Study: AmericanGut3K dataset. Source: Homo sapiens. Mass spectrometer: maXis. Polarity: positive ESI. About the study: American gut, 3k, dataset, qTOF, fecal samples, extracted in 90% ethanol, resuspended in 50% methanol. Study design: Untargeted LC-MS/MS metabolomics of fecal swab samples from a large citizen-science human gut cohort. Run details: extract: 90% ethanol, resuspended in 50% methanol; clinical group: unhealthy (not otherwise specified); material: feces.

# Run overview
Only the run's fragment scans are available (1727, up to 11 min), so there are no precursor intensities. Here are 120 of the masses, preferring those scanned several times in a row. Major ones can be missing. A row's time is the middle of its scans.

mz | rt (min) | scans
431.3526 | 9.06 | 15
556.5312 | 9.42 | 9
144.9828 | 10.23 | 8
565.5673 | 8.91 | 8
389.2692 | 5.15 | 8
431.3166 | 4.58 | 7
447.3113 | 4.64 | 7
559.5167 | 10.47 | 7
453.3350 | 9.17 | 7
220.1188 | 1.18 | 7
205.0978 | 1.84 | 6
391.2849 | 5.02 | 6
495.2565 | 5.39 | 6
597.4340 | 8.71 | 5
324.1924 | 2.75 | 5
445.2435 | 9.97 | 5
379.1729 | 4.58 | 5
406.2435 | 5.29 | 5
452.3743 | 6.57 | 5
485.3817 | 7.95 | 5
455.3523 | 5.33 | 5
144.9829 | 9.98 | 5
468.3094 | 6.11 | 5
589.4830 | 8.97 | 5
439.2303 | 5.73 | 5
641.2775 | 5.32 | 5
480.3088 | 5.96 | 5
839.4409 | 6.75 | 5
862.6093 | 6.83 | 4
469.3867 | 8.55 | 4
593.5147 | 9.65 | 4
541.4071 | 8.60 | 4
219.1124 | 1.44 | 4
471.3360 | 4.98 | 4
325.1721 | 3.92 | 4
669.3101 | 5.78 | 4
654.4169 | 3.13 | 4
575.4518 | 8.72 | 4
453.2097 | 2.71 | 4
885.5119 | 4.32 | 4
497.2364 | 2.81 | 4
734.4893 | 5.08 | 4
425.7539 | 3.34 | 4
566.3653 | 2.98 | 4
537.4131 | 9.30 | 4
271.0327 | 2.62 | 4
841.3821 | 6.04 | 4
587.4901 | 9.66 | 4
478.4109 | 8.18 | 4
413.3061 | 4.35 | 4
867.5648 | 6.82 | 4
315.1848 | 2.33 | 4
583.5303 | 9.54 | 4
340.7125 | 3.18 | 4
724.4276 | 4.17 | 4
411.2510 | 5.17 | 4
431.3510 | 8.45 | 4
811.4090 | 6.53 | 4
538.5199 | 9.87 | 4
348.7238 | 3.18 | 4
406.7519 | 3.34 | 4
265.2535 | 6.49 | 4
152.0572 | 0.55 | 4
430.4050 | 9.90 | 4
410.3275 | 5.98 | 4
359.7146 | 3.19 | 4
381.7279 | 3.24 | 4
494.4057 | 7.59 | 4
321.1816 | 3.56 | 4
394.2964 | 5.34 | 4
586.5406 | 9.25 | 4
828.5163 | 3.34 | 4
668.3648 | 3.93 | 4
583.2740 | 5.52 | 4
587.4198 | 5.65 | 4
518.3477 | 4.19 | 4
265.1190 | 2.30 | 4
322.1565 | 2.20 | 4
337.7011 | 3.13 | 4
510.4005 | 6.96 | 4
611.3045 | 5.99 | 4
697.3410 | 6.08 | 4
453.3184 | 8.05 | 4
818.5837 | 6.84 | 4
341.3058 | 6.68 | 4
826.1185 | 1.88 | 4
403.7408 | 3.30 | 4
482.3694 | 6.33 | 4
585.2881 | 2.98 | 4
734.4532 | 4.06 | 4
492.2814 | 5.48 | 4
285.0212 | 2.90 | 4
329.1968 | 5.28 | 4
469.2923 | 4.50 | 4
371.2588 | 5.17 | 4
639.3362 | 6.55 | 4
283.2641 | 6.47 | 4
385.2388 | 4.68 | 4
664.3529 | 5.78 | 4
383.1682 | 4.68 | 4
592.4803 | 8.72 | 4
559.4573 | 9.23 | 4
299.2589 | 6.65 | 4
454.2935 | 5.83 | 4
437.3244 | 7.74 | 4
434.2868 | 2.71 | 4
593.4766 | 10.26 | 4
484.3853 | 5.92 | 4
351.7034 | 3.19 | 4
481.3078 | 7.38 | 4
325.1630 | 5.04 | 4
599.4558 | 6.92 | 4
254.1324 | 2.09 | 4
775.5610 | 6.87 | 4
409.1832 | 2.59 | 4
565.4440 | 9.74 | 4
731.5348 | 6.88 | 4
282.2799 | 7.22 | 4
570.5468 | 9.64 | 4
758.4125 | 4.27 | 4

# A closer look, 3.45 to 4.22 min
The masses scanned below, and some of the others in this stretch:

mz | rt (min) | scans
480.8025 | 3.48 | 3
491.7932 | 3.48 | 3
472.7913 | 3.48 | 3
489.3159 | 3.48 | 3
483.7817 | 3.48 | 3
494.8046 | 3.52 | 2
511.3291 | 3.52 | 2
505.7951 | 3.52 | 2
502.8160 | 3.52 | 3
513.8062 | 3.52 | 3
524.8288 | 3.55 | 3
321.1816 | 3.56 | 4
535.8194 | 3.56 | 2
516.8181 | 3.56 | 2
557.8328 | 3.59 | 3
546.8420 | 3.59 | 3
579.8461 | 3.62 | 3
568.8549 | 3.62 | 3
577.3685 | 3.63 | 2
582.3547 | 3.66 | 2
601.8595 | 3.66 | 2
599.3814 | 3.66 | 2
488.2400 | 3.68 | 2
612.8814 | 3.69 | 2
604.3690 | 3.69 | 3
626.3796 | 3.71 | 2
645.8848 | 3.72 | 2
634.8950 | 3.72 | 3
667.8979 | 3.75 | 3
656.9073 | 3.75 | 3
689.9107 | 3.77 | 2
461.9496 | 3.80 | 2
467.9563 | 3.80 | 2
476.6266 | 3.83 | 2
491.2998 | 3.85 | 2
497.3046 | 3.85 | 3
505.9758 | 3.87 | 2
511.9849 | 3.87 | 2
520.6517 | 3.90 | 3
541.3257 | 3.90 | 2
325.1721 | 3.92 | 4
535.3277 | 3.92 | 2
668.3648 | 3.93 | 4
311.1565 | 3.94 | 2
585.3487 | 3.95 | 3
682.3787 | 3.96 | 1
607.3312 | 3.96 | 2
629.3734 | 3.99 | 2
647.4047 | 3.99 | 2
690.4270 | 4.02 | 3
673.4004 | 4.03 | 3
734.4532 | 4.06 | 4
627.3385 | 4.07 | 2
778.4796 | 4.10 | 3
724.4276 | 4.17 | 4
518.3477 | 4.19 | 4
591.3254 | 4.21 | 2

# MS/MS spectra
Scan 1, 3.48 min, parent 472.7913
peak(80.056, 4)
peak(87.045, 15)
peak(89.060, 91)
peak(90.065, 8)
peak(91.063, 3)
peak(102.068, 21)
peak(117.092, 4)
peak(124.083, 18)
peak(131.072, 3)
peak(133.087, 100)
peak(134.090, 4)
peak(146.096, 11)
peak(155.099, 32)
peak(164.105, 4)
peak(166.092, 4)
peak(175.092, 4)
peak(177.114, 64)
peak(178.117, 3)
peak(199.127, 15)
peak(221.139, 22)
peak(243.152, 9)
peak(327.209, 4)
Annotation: By mass alone: 146.096 C10H12N+, 133.087 C6H13O3+, 89.060 C4H9O2+. No confident formula. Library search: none.

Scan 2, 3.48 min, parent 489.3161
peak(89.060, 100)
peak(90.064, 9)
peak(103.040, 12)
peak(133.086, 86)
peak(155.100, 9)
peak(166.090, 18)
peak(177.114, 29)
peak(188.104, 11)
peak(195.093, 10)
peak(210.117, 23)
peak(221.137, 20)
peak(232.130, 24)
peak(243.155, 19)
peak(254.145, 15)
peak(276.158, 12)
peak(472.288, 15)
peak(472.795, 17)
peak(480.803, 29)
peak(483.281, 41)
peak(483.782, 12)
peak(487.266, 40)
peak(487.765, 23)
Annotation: Mass differences fit NH3 to 472.288. By mass alone: 133.086 C6H13O3+, 89.060 C4H9O2+. No confident formula. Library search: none.

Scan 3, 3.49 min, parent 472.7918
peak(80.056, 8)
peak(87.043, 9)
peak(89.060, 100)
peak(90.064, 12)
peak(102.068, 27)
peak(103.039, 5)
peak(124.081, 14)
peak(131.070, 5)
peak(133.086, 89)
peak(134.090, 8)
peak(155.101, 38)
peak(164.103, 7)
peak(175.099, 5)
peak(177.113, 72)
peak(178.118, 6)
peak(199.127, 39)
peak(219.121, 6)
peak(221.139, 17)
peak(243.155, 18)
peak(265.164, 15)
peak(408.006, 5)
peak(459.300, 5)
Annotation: By mass alone: 133.086 C6H13O3+, 89.060 C4H9O2+, 87.043 C4H7O2+. No confident formula. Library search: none.

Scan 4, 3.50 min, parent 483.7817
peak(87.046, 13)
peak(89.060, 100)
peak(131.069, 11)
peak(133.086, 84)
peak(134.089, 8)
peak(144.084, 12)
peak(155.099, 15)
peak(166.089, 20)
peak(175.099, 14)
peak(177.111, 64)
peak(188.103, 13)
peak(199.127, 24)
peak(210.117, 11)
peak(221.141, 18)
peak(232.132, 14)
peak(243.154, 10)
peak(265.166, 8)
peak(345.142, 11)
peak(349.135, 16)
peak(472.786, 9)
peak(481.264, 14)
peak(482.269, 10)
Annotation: By mass alone: 133.086 C6H13O3+, 89.060 C4H9O2+. No confident formula. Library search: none.

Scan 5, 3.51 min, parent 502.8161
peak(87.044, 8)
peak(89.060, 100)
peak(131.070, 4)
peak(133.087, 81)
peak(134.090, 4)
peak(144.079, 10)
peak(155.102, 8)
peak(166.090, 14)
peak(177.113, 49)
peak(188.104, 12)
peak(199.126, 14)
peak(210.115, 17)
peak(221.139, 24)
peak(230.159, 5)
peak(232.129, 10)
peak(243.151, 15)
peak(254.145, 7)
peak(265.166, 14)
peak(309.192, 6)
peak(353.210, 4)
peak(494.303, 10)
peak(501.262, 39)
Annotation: By mass alone: 133.087 C6H13O3+, 89.060 C4H9O2+, 87.044 C4H7O2+. No confident formula. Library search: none.

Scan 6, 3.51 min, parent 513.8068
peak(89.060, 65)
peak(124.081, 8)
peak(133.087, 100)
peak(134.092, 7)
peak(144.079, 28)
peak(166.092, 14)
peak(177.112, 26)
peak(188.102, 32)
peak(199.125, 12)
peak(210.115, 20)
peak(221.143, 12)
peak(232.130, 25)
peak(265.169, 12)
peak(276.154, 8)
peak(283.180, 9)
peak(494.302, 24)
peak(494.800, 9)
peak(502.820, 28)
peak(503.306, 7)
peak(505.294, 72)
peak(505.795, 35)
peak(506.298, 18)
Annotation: By mass alone: 133.087 C6H13O3+, 89.060 C4H9O2+. No confident formula. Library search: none.

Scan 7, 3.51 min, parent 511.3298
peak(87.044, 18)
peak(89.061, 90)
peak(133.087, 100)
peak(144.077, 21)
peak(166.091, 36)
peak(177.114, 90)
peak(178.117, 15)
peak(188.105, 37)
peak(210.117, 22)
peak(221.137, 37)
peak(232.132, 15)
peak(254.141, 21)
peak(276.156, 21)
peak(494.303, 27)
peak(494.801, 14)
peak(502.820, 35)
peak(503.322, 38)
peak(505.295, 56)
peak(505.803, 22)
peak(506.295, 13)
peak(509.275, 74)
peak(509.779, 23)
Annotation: Tentative composition C28H47O8+. A better scan would help confirm this. Much of the strong signal is not assigned to this ion.

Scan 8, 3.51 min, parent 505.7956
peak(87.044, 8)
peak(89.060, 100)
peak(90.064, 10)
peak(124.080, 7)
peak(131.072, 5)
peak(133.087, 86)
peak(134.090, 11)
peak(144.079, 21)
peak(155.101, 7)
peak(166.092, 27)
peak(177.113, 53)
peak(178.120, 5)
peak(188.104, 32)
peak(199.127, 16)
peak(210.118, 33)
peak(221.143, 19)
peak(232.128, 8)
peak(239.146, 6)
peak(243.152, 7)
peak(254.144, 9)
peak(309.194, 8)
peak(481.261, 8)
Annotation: By mass alone: 89.060 C4H9O2+, 87.044 C4H7O2+. No confident formula. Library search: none.

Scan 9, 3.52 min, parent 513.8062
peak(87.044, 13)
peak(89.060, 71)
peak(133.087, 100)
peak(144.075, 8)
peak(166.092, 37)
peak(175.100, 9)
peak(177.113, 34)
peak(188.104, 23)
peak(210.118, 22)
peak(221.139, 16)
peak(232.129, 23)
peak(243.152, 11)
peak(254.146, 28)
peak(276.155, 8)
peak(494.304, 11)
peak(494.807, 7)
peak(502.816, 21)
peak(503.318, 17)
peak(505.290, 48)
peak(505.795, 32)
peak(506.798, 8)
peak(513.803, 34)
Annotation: By mass alone: 133.087 C6H13O3+, 89.060 C4H9O2+, 87.044 C4H7O2+. No confident formula. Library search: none.

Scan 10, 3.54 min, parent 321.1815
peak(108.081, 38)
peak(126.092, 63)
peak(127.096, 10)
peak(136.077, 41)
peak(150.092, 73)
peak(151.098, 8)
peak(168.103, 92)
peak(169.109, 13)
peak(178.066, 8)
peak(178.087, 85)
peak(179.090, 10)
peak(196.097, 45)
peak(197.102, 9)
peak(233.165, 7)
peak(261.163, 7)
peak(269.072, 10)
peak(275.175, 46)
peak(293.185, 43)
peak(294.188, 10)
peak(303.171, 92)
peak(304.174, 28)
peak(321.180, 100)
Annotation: Ion C17H25N2O4+, likely [M+H]+ of C17H24N2O4; structure open. Estimated probability 0.90.
Peak assignments:
  303.171 C17H23N2O3+ loss of H2O
  293.185 C16H25N2O3+ loss of CO
  275.175 C16H23N2O2+ loss of CH2O2
  233.165 C14H21N2O+ loss of C3H4O3
  196.097 C10H14NO3+
  150.092 C9H12NO+
  126.092 C7H12NO+
  108.081 C7H10N+

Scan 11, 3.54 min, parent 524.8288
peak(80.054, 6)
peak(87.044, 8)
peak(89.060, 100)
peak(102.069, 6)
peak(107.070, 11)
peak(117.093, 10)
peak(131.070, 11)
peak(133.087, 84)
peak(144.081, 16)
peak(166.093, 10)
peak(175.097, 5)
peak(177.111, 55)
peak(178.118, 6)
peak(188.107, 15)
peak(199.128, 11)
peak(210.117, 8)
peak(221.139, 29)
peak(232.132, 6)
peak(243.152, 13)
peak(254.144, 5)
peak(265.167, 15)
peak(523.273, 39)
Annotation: By mass alone: 144.081 C10H10N+, 133.087 C6H13O3+, 107.070 C4H11O3+, 89.060 C4H9O2+, 87.044 C4H7O2+. No confident formula. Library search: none.

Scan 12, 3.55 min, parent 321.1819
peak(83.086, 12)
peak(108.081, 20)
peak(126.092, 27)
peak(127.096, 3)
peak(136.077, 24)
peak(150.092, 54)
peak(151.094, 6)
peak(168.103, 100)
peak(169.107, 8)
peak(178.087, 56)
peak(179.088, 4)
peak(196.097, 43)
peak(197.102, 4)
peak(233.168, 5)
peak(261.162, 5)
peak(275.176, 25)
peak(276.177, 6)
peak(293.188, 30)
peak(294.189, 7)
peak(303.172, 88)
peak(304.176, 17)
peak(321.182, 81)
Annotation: Ion C17H25N2O4+, likely [M+H]+ of C17H24N2O4; structure open. A better scan would help confirm this. Estimated probability 0.77.
Peak assignments:
  321.182 C17H25N2O4+ precursor
  303.172 C17H23N2O3+ loss of H2O
  275.176 C16H23N2O2+ loss of CH2O2
  196.097 C10H14NO3+
  178.087 C10H12NO2+
  126.092 C7H12NO+
  108.081 C7H10N+
  83.086 C6H11+

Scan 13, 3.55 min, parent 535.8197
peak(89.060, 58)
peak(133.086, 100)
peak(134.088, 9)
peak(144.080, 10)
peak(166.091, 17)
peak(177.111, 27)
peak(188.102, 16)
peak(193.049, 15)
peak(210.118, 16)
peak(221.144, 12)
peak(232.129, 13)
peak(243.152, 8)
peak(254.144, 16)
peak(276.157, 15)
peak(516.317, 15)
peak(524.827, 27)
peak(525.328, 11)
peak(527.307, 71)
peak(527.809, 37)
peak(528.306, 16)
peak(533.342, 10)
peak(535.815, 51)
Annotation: By mass alone: 144.080 C10H10N+, 133.086 C6H13O3+, 89.060 C4H9O2+. No confident formula. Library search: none.

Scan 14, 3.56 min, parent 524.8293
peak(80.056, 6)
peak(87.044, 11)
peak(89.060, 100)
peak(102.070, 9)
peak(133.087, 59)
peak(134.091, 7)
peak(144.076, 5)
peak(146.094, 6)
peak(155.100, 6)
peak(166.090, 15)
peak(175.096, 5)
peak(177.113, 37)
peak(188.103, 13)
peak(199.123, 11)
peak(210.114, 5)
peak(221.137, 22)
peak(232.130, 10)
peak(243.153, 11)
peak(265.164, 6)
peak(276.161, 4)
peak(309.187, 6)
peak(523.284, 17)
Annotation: By mass alone: 144.076 C5H10N3O2+, 89.060 C4H9O2+, 87.044 C4H7O2+. No confident formula. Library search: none.

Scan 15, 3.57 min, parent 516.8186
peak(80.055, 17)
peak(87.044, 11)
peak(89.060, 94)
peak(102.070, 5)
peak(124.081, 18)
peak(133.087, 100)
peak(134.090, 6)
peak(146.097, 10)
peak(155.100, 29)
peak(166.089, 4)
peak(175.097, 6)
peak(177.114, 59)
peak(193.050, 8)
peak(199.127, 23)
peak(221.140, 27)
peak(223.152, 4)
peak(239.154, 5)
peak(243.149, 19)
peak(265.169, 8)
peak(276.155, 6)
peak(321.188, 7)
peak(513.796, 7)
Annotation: By mass alone: 89.060 C4H9O2+, 87.044 C4H7O2+. No confident formula. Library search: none.

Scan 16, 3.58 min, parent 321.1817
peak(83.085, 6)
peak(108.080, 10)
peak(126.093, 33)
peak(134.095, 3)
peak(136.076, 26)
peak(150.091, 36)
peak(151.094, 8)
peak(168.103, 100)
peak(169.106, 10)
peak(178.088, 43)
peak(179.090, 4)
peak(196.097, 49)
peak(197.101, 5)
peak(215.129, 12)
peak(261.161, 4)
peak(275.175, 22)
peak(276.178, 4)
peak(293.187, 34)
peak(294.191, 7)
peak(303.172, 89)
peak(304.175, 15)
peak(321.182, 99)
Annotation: Tentative composition C17H25N2O4+. A better scan would help confirm this.

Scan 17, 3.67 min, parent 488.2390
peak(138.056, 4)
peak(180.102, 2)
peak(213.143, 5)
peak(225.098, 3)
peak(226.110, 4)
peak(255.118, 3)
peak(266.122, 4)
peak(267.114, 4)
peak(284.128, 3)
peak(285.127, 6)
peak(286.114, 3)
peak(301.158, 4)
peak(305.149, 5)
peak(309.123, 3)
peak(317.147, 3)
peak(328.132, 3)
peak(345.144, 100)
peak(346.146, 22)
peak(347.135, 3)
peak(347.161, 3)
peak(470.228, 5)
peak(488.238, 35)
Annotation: Ion formula C25H34N3O7+; adduct and structure open. Estimated probability 0.96.
Peak assignments:
  488.238 C25H34N3O7+ precursor
  470.228 C25H32N3O6+ loss of H2O
  345.144 C18H21N2O5+
  305.149 C16H21N2O4+
  266.122 C10H20NO7+

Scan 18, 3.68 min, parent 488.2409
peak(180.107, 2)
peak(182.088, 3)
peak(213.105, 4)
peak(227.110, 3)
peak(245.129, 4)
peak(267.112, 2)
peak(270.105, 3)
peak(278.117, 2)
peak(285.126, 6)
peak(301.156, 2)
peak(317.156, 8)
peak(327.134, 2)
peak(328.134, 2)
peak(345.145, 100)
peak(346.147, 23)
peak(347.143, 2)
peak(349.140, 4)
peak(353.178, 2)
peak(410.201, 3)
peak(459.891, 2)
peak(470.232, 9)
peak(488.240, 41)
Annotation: Ion formula C25H34N3O7+; adduct and structure open. Estimated probability 0.96.
Peak assignments:
  488.240 C25H34N3O7+ precursor
  349.140 C17H21N2O6+
  345.145 C18H21N2O5+

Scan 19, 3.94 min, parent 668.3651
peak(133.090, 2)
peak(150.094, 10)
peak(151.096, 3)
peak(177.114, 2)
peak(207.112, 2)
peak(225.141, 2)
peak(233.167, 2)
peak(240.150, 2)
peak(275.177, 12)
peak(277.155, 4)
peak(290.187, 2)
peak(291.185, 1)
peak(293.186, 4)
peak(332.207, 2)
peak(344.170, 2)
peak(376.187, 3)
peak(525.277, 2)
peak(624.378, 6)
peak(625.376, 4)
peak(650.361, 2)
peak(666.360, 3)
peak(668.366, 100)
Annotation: Tentative composition C35H50N5O8+. Another ion of the same compound would help confirm this. Estimated probability 0.58.
Peak assignments:
  624.378 C34H50N5O6+ loss of CO2
  525.277 C24H39N5O8+•
  376.187 C19H26N3O5+
  293.186 C16H25N2O3+
  291.185 C20H23N2+
  290.187 C16H24N3O2+
  277.155 C15H21N2O3+
  275.177 C21H23+
  207.112 C11H15N2O2+

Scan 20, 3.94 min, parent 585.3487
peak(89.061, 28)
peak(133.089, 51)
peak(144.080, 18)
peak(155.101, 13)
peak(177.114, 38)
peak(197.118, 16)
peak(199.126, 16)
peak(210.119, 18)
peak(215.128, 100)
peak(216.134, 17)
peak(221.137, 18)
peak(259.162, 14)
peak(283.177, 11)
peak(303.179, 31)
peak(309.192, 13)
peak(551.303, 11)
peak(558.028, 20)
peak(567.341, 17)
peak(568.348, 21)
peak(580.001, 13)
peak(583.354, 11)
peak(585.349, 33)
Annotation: Tentative composition C27H53O13+. A better scan would help confirm this.

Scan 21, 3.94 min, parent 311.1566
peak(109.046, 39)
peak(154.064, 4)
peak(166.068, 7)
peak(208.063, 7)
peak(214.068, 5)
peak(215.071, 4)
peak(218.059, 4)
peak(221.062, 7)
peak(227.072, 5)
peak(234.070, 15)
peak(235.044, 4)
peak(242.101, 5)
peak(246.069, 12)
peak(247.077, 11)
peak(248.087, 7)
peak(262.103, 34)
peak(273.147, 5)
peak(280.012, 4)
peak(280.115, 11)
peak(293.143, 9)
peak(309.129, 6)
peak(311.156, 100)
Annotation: [M+H]+ of C19H19FN2O, probably N-desmethyl-citalopram, CNCCCC1(c2ccc(F)cc2)OCc2cc(C#N)ccc21. Estimated probability 0.78. Class: Benzene and substituted derivatives.
Peak assignments:
  311.156 C19H20FN2O+ precursor
  293.143 C19H18FN2+ loss of H2O
  262.103 C18H13FN+
  248.087 C17H11FN+
  247.077 C17H10FN+•
  234.070 C16H9FN+
  221.062 C15H8FN+•
  208.063 C13H8N2O+•
  154.064 C11H8N+
  109.046 C7H6F+ fluorobenzyl
Possible structures for C19H19FN2O [M+H]+ (probability):
  N-desmethyl-citalopram, CNCCCC1(c2ccc(F)cc2)OCc2cc(C#N)ccc21 0.78
  [C-]#[N+]c1ccc2c(c1)COC2(CCCNC)c1ccc(F)cc1 0.15
  something else 0.07

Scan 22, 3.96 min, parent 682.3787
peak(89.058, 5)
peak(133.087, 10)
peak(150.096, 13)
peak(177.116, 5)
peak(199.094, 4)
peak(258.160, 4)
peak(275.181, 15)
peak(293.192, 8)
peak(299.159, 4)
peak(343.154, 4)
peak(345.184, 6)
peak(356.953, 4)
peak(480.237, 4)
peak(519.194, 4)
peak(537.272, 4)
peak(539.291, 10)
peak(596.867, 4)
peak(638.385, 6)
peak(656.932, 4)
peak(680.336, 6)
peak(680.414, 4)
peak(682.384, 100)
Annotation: Mass differences fit CO2 to 638.385. By mass alone: 133.087 C6H13O3+. No confident formula. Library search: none.

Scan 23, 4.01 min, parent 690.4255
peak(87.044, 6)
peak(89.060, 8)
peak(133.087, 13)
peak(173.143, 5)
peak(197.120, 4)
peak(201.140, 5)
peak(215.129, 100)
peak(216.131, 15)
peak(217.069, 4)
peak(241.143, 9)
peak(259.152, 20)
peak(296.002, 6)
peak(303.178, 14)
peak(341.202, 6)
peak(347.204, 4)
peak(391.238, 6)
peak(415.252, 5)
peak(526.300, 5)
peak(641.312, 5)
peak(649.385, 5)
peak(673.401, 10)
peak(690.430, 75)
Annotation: Ion formula C31H64NO15+; adduct and structure open. Estimated probability 0.95.
Peak assignments:
  690.430 C31H64NO15+ precursor
  673.401 C31H61O15+ loss of NH3
  415.252 C18H39O10+
  347.204 C17H31O7+
  303.178 C15H27O6+
  241.143 C13H21O4+
  217.069 C9H13O6+
  215.129 C14H17NO+•
  89.060 C4H9O2+
  87.044 C4H7O2+

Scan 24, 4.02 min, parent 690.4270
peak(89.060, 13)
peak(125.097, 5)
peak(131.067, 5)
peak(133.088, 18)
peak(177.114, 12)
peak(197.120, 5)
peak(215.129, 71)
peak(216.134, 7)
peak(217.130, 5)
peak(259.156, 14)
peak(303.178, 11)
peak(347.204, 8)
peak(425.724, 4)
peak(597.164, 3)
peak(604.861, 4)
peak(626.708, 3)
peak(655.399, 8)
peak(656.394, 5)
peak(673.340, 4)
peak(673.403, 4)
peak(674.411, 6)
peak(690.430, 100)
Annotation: Ion formula C31H64NO15+; adduct and structure open. Estimated probability 0.99.
Peak assignments:
  690.430 C31H64NO15+ precursor
  673.403 C31H61O15+ loss of NH3
  347.204 C17H31O7+
  303.178 C15H27O6+
  259.156 C16H21NO2+•
  215.129 C14H17NO+•
  177.114 C11H15NO+•
  89.060 C4H9O2+

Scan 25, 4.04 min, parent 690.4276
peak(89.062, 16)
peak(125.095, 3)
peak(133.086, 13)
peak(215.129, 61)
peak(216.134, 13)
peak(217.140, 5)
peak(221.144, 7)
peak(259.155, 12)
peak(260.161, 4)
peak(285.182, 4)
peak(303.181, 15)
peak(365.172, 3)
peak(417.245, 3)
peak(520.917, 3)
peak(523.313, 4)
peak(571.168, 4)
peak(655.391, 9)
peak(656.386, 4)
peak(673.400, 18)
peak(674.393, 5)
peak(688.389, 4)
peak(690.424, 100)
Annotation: Ion formula C31H64NO15+; adduct and structure open. Estimated probability 0.95.
Peak assignments:
  690.424 C31H64NO15+ precursor
  674.393 C30H60NO15+ loss of CH4
  673.400 C31H61O15+ loss of NH3
  656.386 C30H58NO14+
  655.391 C31H59O14+ loss of H2O + NH3
  365.172 C23H25O4+
  303.181 C15H27O6+
  285.182 C19H25O2+
  259.155 C13H23O5+
  215.129 C14H17NO+•
  133.086 C6H13O3+

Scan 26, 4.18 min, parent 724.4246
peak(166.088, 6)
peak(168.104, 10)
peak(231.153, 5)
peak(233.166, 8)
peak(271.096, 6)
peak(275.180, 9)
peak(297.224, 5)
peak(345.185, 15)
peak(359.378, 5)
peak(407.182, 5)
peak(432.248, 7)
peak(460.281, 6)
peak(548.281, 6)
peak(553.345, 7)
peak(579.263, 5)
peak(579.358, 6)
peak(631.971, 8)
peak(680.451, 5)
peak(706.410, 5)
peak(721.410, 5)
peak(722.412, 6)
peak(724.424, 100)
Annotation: Mass differences fit H2O to 706.410. No confident formula. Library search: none.

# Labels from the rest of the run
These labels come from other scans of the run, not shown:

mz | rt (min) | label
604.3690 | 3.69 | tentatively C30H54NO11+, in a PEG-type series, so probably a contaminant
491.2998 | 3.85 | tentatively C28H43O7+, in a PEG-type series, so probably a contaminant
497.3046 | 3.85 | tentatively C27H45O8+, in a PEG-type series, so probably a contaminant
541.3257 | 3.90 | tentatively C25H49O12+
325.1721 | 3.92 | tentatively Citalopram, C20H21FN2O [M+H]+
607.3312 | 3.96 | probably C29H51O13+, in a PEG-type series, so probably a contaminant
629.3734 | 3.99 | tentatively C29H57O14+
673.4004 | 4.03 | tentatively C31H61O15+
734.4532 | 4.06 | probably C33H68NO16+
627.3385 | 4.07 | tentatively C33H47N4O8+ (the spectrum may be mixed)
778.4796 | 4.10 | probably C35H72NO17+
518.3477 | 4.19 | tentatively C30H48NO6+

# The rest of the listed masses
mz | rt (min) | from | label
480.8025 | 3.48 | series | probably a PEG-type polymer or detergent, one of a series 44.026 Da apart in neutral mass
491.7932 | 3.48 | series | probably a PEG-type polymer or detergent, one of a series 44.026 Da apart in neutral mass
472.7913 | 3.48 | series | probably a PEG-type polymer or detergent, one of a series 44.026 Da apart in neutral mass
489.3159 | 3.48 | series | probably a PEG-type polymer or detergent, one of a series 44.026 Da apart in neutral mass
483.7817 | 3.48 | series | probably a PEG-type polymer or detergent, one of a series 44.026 Da apart in neutral mass
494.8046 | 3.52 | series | probably a PEG-type polymer or detergent, one of a series 44.026 Da apart in neutral mass
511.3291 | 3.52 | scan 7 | tentatively C28H47O8+ (the spectrum may be mixed), in a PEG-type series, so probably a contaminant
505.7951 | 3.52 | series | probably a PEG-type polymer or detergent, one of a series 44.026 Da apart in neutral mass
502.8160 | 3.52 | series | probably a PEG-type polymer or detergent, one of a series 44.026 Da apart in neutral mass
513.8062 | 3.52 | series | probably a PEG-type polymer or detergent, one of a series 44.026 Da apart in neutral mass
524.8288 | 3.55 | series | probably a PEG-type polymer or detergent, one of a series 44.026 Da apart in neutral mass
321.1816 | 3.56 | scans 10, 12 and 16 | probably C17H24N2O4 [M+H]+
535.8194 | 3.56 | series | probably a PEG-type polymer or detergent, one of a series 44.026 Da apart in neutral mass
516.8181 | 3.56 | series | probably a PEG-type polymer or detergent, one of a series 44.026 Da apart in neutral mass
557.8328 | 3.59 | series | probably a PEG-type polymer or detergent, one of a series 44.026 Da apart in neutral mass
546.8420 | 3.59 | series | probably a PEG-type polymer or detergent, one of a series 44.026 Da apart in neutral mass
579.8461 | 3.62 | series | probably a PEG-type polymer or detergent, one of a series 44.026 Da apart in neutral mass
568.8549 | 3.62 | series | probably a PEG-type polymer or detergent, one of a series 44.026 Da apart in neutral mass
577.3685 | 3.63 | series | probably a PEG-type polymer or detergent, one of a series 44.026 Da apart in neutral mass
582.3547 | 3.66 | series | probably a PEG-type polymer or detergent, one of a series 44.026 Da apart in neutral mass
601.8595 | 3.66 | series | probably a PEG-type polymer or detergent, one of a series 44.026 Da apart in neutral mass
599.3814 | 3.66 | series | probably a PEG-type polymer or detergent, one of a series 44.026 Da apart in neutral mass
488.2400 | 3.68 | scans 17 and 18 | C25H34N3O7+
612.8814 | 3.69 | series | probably a PEG-type polymer or detergent, one of a series 44.026 Da apart in neutral mass
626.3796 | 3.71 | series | probably a PEG-type polymer or detergent, one of a series 44.026 Da apart in neutral mass
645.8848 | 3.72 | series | probably a PEG-type polymer or detergent, one of a series 44.026 Da apart in neutral mass
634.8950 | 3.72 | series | probably a PEG-type polymer or detergent, one of a series 44.026 Da apart in neutral mass
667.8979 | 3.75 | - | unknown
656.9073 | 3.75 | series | probably a PEG-type polymer or detergent, one of a series 44.026 Da apart in neutral mass
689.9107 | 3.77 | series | probably a PEG-type polymer or detergent, one of a series 44.026 Da apart in neutral mass
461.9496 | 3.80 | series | probably a PEG-type polymer or detergent, one of a series 44.026 Da apart in neutral mass
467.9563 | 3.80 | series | probably a PEG-type polymer or detergent, one of a series 44.026 Da apart in neutral mass
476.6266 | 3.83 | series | probably a PEG-type polymer or detergent, one of a series 44.026 Da apart in neutral mass
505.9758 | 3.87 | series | probably a PEG-type polymer or detergent, one of a series 44.026 Da apart in neutral mass
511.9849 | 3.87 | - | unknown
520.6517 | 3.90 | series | probably a PEG-type polymer or detergent, one of a series 44.026 Da apart in neutral mass
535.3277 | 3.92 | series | probably a PEG-type polymer or detergent, one of a series 44.026 Da apart in neutral mass
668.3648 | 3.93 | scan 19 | tentatively C35H50N5O8+
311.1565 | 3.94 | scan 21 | likely N-desmethyl-citalopram, C19H19FN2O [M+H]+
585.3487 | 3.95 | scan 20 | tentatively C27H53O13+
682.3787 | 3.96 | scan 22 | unknown
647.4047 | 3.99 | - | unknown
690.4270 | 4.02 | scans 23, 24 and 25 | C31H64NO15+
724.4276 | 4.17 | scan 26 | unknown
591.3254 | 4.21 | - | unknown